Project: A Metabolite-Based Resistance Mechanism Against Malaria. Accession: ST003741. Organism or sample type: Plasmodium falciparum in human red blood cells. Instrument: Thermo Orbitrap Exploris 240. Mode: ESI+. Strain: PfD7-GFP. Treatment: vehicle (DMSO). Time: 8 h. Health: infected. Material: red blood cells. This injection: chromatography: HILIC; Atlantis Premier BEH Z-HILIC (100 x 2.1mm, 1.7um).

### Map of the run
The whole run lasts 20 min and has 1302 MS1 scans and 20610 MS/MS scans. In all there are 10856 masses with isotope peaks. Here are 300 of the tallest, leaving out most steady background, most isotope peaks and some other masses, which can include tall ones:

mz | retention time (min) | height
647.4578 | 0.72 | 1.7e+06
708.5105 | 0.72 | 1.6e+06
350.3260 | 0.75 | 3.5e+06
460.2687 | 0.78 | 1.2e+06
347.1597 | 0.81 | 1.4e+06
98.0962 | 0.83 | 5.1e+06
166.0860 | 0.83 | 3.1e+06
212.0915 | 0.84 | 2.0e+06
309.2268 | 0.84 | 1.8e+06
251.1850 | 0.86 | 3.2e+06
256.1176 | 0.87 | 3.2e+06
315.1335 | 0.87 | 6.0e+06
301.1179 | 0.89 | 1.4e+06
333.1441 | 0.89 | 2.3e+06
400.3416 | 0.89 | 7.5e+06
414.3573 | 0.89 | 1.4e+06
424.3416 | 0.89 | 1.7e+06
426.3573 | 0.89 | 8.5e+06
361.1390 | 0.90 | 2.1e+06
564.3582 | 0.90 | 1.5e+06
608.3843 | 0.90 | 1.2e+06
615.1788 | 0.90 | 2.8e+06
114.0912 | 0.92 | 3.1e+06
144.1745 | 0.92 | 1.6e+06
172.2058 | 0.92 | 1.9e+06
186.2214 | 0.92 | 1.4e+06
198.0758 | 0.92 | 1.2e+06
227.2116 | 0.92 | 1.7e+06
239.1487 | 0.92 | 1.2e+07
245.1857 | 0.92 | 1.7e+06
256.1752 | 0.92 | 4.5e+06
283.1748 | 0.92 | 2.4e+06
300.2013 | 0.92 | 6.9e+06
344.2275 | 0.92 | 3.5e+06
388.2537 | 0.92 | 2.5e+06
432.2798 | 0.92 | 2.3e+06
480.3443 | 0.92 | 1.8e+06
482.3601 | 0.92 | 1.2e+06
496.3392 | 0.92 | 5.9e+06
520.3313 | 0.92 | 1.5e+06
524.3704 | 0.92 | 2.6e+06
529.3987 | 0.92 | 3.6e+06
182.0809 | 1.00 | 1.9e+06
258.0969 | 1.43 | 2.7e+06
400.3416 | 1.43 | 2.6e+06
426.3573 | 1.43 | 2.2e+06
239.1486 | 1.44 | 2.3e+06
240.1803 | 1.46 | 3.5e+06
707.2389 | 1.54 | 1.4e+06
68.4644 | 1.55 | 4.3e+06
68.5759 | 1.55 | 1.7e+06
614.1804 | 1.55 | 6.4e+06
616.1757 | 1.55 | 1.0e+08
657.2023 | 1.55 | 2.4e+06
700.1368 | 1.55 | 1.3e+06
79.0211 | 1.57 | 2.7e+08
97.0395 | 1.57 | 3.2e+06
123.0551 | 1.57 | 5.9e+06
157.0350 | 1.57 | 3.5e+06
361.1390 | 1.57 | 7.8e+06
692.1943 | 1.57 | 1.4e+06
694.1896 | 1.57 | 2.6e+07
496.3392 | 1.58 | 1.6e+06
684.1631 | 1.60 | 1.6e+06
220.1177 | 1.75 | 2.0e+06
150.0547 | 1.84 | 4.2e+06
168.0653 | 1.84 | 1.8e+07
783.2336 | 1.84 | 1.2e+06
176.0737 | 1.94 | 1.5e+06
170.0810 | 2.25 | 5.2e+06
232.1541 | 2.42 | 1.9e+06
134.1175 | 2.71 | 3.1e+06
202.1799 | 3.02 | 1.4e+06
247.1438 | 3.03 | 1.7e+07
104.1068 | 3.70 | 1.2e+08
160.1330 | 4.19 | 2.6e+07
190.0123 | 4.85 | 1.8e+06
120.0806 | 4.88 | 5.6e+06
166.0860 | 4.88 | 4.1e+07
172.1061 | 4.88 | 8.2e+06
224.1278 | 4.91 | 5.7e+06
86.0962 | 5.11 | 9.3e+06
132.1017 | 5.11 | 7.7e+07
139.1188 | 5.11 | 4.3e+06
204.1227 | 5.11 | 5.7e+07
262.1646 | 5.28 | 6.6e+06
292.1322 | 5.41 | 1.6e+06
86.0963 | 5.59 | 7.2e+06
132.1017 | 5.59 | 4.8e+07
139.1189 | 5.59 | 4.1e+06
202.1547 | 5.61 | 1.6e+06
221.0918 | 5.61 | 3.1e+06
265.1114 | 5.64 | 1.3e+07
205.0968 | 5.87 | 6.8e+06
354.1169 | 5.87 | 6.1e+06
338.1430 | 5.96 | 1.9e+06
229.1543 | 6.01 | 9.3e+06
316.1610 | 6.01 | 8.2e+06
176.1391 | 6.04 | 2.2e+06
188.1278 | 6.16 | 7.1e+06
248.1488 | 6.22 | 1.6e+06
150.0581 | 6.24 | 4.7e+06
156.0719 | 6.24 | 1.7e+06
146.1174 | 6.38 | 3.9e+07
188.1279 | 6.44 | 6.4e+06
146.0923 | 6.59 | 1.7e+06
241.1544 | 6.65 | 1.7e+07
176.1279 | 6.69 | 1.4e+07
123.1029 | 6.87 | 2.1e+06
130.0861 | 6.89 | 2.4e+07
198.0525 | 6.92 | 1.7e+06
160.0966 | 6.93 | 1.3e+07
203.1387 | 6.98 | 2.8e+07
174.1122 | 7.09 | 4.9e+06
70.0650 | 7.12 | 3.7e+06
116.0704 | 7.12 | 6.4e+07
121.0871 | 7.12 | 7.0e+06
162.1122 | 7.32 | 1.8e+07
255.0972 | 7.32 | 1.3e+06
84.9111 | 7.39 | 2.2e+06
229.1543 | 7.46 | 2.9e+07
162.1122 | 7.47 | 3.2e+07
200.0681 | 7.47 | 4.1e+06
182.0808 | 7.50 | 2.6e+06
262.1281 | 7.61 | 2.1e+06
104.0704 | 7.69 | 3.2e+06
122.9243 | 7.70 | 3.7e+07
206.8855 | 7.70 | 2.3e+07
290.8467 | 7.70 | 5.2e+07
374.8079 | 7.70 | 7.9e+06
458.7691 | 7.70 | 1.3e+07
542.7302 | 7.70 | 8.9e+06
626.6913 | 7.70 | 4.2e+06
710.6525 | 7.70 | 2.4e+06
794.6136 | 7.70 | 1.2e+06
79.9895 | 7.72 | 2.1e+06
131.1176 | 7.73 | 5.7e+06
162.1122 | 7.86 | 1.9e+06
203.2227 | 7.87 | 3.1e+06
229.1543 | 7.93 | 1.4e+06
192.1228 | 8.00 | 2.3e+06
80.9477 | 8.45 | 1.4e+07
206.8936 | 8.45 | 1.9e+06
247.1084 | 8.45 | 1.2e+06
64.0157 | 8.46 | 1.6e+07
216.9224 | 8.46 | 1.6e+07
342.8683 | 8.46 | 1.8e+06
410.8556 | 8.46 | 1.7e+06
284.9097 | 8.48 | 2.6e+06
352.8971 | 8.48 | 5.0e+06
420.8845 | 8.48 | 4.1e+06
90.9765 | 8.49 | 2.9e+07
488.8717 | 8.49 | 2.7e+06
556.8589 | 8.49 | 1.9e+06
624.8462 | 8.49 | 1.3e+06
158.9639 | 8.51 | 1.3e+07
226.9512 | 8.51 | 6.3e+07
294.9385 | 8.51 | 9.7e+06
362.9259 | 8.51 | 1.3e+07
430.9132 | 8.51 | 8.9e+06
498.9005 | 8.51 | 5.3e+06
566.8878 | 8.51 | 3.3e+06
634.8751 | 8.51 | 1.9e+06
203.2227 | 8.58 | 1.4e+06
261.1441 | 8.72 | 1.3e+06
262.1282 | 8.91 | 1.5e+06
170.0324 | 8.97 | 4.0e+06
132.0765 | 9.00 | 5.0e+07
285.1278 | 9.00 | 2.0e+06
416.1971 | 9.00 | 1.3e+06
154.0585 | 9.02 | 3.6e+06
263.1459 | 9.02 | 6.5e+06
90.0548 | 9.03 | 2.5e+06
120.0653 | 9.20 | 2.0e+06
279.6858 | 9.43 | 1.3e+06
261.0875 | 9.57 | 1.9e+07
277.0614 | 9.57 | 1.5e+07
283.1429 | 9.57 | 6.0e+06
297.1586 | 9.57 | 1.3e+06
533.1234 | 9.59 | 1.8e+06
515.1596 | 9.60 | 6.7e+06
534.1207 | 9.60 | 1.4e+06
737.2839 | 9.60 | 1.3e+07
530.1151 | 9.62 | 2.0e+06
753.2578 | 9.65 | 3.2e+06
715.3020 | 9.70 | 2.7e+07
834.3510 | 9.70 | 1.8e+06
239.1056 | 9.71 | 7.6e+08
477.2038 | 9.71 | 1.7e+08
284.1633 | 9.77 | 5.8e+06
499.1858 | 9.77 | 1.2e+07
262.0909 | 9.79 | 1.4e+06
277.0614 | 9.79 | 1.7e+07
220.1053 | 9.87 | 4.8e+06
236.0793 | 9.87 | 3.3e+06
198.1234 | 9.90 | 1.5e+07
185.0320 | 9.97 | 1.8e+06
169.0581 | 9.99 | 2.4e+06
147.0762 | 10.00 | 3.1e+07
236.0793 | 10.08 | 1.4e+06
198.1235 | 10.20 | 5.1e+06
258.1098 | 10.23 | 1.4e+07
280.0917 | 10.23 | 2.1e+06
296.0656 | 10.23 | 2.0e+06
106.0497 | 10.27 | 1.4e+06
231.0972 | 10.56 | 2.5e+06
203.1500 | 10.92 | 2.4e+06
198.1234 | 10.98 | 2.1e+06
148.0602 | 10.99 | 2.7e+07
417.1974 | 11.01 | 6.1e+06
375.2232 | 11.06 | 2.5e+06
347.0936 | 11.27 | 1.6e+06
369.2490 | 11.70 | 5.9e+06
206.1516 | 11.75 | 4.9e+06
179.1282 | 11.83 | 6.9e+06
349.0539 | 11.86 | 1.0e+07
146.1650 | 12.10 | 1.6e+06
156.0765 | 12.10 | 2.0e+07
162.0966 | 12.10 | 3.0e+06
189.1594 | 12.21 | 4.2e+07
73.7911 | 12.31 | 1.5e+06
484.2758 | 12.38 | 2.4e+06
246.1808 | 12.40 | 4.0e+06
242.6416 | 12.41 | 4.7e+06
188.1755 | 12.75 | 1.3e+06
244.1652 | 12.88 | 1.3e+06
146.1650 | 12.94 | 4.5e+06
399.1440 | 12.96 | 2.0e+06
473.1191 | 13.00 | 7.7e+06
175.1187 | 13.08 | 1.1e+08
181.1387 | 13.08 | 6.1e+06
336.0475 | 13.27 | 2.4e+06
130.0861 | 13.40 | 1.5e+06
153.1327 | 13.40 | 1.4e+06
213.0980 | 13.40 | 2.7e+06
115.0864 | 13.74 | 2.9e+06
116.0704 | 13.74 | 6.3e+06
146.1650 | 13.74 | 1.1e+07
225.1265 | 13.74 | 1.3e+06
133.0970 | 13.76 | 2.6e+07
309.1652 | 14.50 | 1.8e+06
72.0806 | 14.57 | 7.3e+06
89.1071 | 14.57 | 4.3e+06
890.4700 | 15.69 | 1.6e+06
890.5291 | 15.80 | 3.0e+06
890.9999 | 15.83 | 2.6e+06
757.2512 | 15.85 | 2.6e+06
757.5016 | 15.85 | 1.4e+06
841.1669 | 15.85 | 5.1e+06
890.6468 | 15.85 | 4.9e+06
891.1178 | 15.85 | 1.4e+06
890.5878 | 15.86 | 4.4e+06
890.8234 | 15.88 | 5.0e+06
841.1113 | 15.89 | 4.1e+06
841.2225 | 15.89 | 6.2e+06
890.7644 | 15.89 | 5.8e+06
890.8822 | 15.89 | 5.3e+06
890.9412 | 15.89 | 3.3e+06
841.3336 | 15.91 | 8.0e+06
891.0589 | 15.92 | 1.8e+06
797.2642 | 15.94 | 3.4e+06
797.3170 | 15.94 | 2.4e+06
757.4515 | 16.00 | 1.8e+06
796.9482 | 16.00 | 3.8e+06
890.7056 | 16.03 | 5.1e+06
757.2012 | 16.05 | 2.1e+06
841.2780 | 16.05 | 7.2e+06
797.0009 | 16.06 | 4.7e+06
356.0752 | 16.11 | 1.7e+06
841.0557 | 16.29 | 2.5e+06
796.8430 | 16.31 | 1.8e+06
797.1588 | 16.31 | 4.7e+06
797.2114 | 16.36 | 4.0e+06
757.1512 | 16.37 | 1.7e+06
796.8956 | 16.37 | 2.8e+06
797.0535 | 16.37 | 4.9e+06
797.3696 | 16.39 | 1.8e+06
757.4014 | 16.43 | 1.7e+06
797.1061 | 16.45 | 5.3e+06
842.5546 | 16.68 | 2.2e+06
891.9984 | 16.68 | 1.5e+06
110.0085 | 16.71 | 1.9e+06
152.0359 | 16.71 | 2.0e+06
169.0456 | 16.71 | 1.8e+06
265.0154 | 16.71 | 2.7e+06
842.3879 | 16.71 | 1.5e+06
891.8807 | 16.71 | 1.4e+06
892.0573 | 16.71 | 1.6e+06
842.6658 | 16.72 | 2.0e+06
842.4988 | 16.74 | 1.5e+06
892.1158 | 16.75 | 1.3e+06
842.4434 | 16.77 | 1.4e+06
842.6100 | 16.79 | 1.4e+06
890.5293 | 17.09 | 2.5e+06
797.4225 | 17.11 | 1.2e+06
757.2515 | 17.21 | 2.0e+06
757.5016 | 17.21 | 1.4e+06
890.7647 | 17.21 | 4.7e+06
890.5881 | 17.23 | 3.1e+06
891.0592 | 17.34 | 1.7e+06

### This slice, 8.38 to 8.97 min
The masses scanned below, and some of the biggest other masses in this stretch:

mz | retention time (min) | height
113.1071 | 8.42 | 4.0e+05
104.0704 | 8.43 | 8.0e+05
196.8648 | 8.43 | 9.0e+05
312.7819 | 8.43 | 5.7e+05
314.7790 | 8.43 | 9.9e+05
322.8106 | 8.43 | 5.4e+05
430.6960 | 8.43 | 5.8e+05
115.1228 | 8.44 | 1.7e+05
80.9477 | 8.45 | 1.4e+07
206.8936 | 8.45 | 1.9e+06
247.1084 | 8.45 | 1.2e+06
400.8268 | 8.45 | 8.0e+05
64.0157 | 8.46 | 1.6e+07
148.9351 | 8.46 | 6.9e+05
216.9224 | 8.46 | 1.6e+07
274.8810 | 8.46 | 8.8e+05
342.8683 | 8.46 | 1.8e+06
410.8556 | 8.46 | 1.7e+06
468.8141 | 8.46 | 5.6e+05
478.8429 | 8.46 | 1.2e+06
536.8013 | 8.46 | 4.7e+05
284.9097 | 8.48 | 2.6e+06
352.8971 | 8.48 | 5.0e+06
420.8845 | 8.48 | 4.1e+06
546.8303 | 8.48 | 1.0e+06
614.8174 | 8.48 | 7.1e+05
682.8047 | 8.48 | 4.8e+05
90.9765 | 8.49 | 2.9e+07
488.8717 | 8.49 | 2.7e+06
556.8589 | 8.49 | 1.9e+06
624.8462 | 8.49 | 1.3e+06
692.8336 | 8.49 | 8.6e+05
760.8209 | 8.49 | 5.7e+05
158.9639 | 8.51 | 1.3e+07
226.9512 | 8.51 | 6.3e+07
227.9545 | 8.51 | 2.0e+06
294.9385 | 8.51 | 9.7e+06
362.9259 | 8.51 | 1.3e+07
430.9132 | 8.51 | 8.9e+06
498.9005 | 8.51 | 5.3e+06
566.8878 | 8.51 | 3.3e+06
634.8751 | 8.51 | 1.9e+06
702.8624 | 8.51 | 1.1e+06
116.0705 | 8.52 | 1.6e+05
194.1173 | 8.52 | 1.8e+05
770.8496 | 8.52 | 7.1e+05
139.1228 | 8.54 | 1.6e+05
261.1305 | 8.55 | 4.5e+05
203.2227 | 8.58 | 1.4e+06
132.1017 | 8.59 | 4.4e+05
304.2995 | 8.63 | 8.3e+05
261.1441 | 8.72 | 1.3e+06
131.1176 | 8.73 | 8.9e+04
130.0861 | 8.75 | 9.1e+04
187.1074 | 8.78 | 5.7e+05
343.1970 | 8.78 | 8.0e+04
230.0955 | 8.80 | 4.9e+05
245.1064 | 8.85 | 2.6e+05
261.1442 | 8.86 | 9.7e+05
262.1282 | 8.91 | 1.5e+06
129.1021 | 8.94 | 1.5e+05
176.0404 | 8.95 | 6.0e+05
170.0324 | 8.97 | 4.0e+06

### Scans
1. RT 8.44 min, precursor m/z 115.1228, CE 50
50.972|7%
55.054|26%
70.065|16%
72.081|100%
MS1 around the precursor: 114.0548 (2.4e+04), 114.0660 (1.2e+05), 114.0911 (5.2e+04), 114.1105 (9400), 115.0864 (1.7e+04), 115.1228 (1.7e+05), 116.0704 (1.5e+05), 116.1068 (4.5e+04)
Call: Ion C6H15N2+, likely [M+H]+ of C6H14N2; structure open. (p = 0.74).
Assigned peaks:
- 72.081 C4H10N+ (loss of C2H5N)
- 70.065 C4H8N+ (loss of C2H7N)
- 55.054 C4H7+ (loss of C2H8N2)
Candidates for C6H14N2 [M+H]+, with the chance of each:
- 2,4,5-trimethylimidazolidine, CC1NC(C)C(C)N1, p=0.05
- 2-methyl-1,3-diazepane, CC1NCCCCN1, p=0.04
- N'-ethenylbutane-1,4-diamine, C=CNCCCCN, p=0.04
- 2-(aziridin-1-yl)-2-methylpropan-1-amine, CC(C)(CN)N1CC1, p=0.03
- something else, p=0.84

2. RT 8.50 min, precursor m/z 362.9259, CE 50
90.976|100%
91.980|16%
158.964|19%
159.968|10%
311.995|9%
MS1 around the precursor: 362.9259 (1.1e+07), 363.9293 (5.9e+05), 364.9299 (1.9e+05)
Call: Reads as salt cluster ion. (p = 0.80)

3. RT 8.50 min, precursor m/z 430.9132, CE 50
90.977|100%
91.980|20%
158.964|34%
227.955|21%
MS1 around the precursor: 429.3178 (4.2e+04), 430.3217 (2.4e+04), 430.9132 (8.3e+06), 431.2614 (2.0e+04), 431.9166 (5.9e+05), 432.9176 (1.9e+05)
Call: Reads as salt cluster ion. (p = 0.80)

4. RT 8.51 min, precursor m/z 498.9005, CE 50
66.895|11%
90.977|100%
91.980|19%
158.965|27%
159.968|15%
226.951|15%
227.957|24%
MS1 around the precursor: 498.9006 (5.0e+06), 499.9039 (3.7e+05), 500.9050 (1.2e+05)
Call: Reads as salt cluster ion. (p = 0.80)

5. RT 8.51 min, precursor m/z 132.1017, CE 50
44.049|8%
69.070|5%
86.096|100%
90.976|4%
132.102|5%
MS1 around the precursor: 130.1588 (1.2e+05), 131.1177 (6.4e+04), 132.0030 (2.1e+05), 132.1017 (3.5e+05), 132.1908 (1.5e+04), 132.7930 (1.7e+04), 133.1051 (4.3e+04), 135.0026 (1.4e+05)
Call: Likely Leucine, CC(C)CC(N)C(=O)O or a close isomer (C6H13NO2, [M+H]+). (p = 0.82). Class: Carboxylic acids and derivatives.
Assigned peaks:
- 132.102 C6H14NO2+ precursor
- 86.096 C5H12N+ (loss of CH2O2)
- 69.070 C5H9+ (loss of CH5NO2)
- 44.049 C2H6N+ (loss of C4H8O2)

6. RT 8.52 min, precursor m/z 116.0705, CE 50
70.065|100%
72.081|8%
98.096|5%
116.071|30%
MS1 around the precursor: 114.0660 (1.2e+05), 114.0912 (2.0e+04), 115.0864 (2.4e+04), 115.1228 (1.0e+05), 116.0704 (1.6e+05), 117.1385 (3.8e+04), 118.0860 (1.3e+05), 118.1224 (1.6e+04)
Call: Ion C5H10NO2+, likely [M+H]+ of C5H9NO2; structure open. (p = 0.78). Class: Carboxylic acids and derivatives.
Assigned peaks:
- 116.071 C5H10NO2+ precursor
- 72.081 C4H10N+ (loss of CO2)
- 70.065 C4H8N+ (loss of CH2O2)
Candidates for C5H9NO2 [M+H]+, with the chance of each:
- Proline, O=C(O)C1CCCN1, p=0.36
- Allylglycine, C=CCC(N)C(=O)O, p=0.04
- something else, p=0.60

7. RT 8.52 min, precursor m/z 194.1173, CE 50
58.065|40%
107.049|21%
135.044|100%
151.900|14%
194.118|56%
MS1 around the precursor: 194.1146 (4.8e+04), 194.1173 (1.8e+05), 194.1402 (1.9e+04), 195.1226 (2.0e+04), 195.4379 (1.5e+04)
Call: Tentatively (4-carboxyphenyl)methyl-trimethylazanium, C[N+](C)(C)Cc1ccc(C(=O)O)cc1 (C11H16NO2, [M]+). (p = 0.57).
Assigned peaks:
- 194.118 C11H16NO2+ precursor
- 135.044 C8H7O2+ (loss of C3H9N)
- 107.049 C7H7O+ (loss of C4H9NO)
- 58.065 C3H8N+
Candidates for C11H16NO2 [M]+, with the chance of each:
- (4-carboxyphenyl)methyl-trimethylazanium, C[N+](C)(C)Cc1ccc(C(=O)O)cc1, p=0.57
- (3-carboxyphenyl)methyl-trimethylazanium, C[N+](C)(C)Cc1cccc(C(=O)O)c1, p=0.06
- something else, p=0.37

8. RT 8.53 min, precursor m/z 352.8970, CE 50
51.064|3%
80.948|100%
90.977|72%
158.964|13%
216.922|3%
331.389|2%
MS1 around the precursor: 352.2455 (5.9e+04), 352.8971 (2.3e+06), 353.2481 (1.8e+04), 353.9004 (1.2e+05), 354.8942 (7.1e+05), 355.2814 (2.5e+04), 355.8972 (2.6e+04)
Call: Reads as inorganic or metal-containing ion. (p = 0.80)

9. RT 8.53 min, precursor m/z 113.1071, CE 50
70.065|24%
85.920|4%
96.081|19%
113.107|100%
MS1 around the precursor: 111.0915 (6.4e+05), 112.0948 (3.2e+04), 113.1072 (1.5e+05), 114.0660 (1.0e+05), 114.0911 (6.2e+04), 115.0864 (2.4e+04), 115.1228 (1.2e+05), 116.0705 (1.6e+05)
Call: Ion C6H13N2+, likely [M+H]+ of C6H12N2; structure open. (p = 0.79).
Assigned peaks:
- 113.107 C6H13N2+ precursor
- 96.081 C6H10N+ (loss of NH3)
- 70.065 C4H8N+ (loss of C2H5N)

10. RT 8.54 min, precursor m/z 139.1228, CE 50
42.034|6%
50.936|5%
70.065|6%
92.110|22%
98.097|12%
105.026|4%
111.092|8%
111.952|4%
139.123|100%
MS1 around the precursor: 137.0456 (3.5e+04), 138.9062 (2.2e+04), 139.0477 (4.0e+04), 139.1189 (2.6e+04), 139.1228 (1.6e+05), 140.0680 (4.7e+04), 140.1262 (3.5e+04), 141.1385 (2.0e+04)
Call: The ion is C8H15N2+.

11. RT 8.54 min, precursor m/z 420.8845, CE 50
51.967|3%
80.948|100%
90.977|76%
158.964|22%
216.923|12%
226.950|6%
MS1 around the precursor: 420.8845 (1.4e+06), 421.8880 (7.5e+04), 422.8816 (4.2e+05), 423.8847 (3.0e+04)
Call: Reads as inorganic or metal-containing ion. (p = 0.80)

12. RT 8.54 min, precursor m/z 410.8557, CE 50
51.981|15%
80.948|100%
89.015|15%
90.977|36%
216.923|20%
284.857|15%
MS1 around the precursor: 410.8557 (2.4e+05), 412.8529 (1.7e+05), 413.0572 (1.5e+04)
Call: Reads as inorganic or metal-containing ion. (p = 0.80)

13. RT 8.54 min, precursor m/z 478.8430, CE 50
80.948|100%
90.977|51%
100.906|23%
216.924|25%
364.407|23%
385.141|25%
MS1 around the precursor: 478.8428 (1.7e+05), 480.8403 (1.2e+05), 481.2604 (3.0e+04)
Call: Reads as inorganic or metal-containing ion. (p = 0.80)

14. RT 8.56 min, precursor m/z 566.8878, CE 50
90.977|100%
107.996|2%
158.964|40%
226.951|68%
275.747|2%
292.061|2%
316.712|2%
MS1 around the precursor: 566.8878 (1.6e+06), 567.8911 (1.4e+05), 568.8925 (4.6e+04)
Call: Reads as salt cluster ion. (p = 0.80)

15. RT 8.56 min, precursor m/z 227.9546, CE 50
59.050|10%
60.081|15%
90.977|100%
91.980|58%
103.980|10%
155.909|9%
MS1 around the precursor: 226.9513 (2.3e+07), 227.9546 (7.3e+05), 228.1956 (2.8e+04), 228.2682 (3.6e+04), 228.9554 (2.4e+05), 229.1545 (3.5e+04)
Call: Reads as inorganic or metal-containing ion. (p = 0.80)

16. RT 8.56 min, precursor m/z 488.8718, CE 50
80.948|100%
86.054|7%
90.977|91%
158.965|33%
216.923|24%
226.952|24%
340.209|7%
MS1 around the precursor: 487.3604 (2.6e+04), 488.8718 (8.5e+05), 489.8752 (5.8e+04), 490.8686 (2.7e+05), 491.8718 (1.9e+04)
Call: Reads as inorganic or metal-containing ion. (p = 0.80)

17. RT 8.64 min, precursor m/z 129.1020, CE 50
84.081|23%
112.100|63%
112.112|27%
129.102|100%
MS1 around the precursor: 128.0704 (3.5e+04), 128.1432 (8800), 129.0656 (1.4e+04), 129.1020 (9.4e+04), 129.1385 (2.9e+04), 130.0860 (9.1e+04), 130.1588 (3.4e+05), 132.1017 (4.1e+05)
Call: The ion is C6H13N2O+. (p = 1.00).
Assigned peaks:
- 129.102 C6H13N2O+ precursor
- 84.081 C5H10N+ (loss of CH3NO)
Candidates for C6H12N2O [M+H]+, with the chance of each:
- 1-oxido-4-aza-1-azoniabicyclo[2.2.2]octane, [O-][N+]12CCN(CC1)CC2, p=0.22
- 6-hydroxy-1,6-diazabicyclo[3.2.1]octane, ON1CN2CCCC1C2, p=0.04
- something else, p=0.74

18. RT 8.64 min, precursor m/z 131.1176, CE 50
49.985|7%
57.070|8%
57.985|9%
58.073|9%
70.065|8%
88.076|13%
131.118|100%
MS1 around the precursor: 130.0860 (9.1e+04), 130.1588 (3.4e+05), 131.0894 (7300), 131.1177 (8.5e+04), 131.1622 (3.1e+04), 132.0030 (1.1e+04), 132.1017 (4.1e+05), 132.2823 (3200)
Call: The ion is C6H15N2O+. (p = 0.99).
Assigned peaks:
- 131.118 C6H15N2O+ precursor
- 88.076 C4H10NO+ (loss of C2H5N)
- 70.065 C4H8N+ (loss of C2H7NO)
- 57.070 C4H9+ (loss of C2H6N2O)

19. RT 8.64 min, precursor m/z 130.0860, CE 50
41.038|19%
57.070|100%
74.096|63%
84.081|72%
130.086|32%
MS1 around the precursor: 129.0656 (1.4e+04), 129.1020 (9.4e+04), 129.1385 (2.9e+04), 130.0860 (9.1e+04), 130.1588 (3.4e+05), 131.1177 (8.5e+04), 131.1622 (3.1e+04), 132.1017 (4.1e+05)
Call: Ion C6H12NO2+, likely [M+H]+ of C6H11NO2; structure open. (p = 0.96).
Assigned peaks:
- 130.086 C6H12NO2+ precursor
- 84.081 C5H10N+ (loss of CH2O2)
- 74.096 C4H12N+ (loss of C2O2)
- 57.070 C4H9+ (loss of C2H3NO2)
- 41.038 C3H5+ (loss of C3H7NO2)
Candidates for C6H11NO2 [M+H]+, with the chance of each:
- Pipecolic acid, O=C(O)C1CCCCN1, p=0.21
- 2-imino-4-methylpentanoic acid, CC(C)CC(=N)C(=O)O, p=0.03
- something else, p=0.76

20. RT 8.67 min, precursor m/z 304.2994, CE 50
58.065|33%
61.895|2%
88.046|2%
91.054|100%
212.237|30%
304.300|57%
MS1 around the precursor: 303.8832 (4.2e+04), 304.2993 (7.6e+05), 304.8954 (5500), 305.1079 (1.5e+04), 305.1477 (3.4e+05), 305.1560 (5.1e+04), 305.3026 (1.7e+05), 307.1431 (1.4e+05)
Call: The ion is C21H38N+. (p = 1.00). Class: Benzene and substituted derivatives.
Assigned peaks:
- 304.300 C21H38N+ precursor
- 212.237 C14H30N+ (loss of C7H8)
- 91.054 C7H7+
- 58.065 C3H8N+

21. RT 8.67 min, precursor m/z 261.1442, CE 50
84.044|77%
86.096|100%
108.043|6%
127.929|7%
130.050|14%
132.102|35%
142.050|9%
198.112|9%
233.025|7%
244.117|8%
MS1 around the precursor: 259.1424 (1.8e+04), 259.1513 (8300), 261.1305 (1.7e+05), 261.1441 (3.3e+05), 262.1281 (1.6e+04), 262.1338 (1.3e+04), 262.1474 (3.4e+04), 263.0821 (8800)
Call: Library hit: gamma-Glutamylleucine; C11H20N2O5; [M+H]+; C(=O)(O)C(N)CCC(=O)NC(CC(C)C)C(=O)O. Stereochemistry is not determined.
Assigned peaks:
- 198.112 C10H16NO3+ (loss of CH5NO2)
- 142.050 C6H8NO3+
- 132.102 C6H14NO2+
- 130.050 C5H8NO3+
- 86.096 C5H12N+
- 84.044 C4H6NO+

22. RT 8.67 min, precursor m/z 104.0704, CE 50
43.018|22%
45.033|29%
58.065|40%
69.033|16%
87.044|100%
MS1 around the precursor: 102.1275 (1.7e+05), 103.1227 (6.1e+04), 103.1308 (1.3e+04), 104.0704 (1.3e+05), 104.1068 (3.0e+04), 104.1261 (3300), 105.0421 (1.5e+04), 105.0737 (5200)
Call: Formula C4H9NO2, ion [M+H]+. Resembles gamma-Aminobutyric acid (C(=O)(O)CCCN) but not peak for peak; possibly an isomer.
Assigned peaks:
- 87.044 C4H7O2+ (loss of NH3)
- 69.033 C4H5O+ (loss of H2O + NH3)
- 58.065 C3H8N+ (loss of CH2O2)
- 45.033 C2H5O+ (loss of C2H5NO)
- 43.018 C2H3O+ (loss of C2H7NO)

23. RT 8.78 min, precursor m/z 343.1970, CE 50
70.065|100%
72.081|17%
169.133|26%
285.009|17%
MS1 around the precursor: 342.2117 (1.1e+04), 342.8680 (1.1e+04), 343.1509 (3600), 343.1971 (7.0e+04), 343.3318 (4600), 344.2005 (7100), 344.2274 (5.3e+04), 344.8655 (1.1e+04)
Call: Tentative composition C15H27N4O5+. (p = 0.52).
Assigned peaks:
- 169.133 C9H17N2O+
- 72.081 C4H10N+
- 70.065 C4H8N+
Candidates for C15H26N4O5 [M+H]+, with the chance of each:
- CC(NC(=O)C(N)C(C)C)C(=O)N1CCCC1C(=O)NCC(=O)O, p=0.26
- something else, p=0.74

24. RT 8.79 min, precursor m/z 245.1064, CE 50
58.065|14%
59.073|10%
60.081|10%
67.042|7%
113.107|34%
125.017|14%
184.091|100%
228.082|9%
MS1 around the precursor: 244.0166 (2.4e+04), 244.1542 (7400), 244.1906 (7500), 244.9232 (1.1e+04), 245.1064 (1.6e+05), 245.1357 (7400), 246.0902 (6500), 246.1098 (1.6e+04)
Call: The ion is C9H17N4O2S+. (p = 0.95).
Assigned peaks:
- 184.091 C8H14N3S+ (loss of CH3NO2)
- 125.017 C5H5N2S+
- 113.107 C6H13N2+
- 60.081 C3H10N+
- 58.065 C3H8N+

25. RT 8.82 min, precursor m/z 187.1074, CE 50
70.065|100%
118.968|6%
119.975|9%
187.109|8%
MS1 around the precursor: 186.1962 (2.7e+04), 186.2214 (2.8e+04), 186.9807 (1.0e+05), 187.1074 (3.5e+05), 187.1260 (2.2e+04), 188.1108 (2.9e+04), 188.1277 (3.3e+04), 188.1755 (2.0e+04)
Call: Ion C8H15N2O3+, likely [M+H]+ of C8H14N2O3; structure open. (p = 0.96).
Assigned peaks:
- 187.109 C8H15N2O3+ precursor
- 70.065 C4H8N+
Candidates for C8H14N2O3 [M+H]+, with the chance of each:
- H-pro-ala-oh, CC(NC(=O)C1CCCN1)C(=O)O, p=0.21
- Alanyl-proline, CC(N)C(=O)N1CCCC1C(=O)O, p=0.04
- something else, p=0.75

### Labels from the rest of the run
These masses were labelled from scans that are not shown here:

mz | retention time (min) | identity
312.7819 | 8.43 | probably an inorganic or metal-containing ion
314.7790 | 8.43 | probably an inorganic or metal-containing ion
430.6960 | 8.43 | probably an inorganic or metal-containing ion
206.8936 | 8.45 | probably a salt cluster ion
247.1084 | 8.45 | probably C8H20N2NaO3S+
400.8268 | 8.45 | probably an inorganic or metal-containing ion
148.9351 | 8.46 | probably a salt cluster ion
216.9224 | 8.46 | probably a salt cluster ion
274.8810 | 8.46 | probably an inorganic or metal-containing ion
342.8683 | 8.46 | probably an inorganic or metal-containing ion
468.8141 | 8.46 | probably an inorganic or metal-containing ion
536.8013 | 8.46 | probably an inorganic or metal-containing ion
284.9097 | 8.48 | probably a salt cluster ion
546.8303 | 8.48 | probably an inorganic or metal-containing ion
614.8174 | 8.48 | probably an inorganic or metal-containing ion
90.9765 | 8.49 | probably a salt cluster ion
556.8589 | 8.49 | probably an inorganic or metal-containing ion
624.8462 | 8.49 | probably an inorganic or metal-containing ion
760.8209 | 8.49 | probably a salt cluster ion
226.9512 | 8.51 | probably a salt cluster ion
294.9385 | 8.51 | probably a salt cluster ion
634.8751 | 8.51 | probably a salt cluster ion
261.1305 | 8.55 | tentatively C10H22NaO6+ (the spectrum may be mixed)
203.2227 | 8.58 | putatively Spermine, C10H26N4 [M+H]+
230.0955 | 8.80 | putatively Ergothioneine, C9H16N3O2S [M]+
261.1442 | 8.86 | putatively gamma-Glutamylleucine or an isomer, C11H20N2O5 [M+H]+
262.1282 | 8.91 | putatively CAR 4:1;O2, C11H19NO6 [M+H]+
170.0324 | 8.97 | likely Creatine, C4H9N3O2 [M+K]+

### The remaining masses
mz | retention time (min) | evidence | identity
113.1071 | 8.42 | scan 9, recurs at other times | probably C6H12N2 [M+H]+ (perhaps background, or a peak's tail)
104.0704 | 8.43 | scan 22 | tentatively gamma-Aminobutyric acid or an isomer, C4H9NO2 [M+H]+
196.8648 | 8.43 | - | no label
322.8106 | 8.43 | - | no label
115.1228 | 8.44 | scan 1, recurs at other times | probably C6H14N2 [M+H]+ (perhaps background, or a peak's tail)
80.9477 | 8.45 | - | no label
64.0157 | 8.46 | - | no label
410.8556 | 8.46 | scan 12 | probably an inorganic or metal-containing ion
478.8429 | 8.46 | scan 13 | probably an inorganic or metal-containing ion
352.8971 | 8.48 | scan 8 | probably an inorganic or metal-containing ion
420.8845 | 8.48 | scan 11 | probably an inorganic or metal-containing ion
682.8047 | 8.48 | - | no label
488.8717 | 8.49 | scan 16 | probably an inorganic or metal-containing ion
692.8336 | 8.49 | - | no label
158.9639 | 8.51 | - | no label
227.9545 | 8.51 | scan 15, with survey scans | probably an isotope peak of 226.9512
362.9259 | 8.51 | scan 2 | probably a salt cluster ion
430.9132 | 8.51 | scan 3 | probably a salt cluster ion
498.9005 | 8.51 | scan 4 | probably a salt cluster ion
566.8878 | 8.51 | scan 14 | probably a salt cluster ion
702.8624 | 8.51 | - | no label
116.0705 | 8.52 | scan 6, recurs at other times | probably C5H9NO2 [M+H]+ (perhaps background, or a peak's tail)
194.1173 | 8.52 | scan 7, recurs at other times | tentatively (4-carboxyphenyl)methyl-trimethylazanium, C11H16NO2 [M]+, usually a lab contaminant (perhaps background, or a peak's tail)
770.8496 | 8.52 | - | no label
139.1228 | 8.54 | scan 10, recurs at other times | probably C8H15N2+ (perhaps background, or a peak's tail)
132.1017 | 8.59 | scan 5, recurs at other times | likely Leucine or an isomer, C6H13NO2 [M+H]+ (perhaps background, or a peak's tail)
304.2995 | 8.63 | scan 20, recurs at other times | C21H38N+ (perhaps background, or a peak's tail)
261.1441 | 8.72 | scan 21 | putatively gamma-Glutamylleucine or an isomer, C11H20N2O5 [M+H]+
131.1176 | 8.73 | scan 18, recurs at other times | C6H15N2O+ (perhaps background, or a peak's tail)
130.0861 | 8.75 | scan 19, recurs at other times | probably C6H11NO2 [M+H]+ (perhaps background, or a peak's tail)
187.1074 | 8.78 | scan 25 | probably C8H14N2O3 [M+H]+
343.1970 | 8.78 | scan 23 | tentatively C15H27N4O5+
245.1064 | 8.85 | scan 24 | C9H17N4O2S+
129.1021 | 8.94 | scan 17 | C6H13N2O+
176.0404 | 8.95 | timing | probably [M+2Na-H]+ of the molecule that gives 170.0324 (likely Creatine)

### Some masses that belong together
- At 8.97 min, 2 masses probably come from one molecule, likely Creatine (C4H9N3O2): 170.0324 [M+K]+ and 176.0404 [M+2Na-H]+.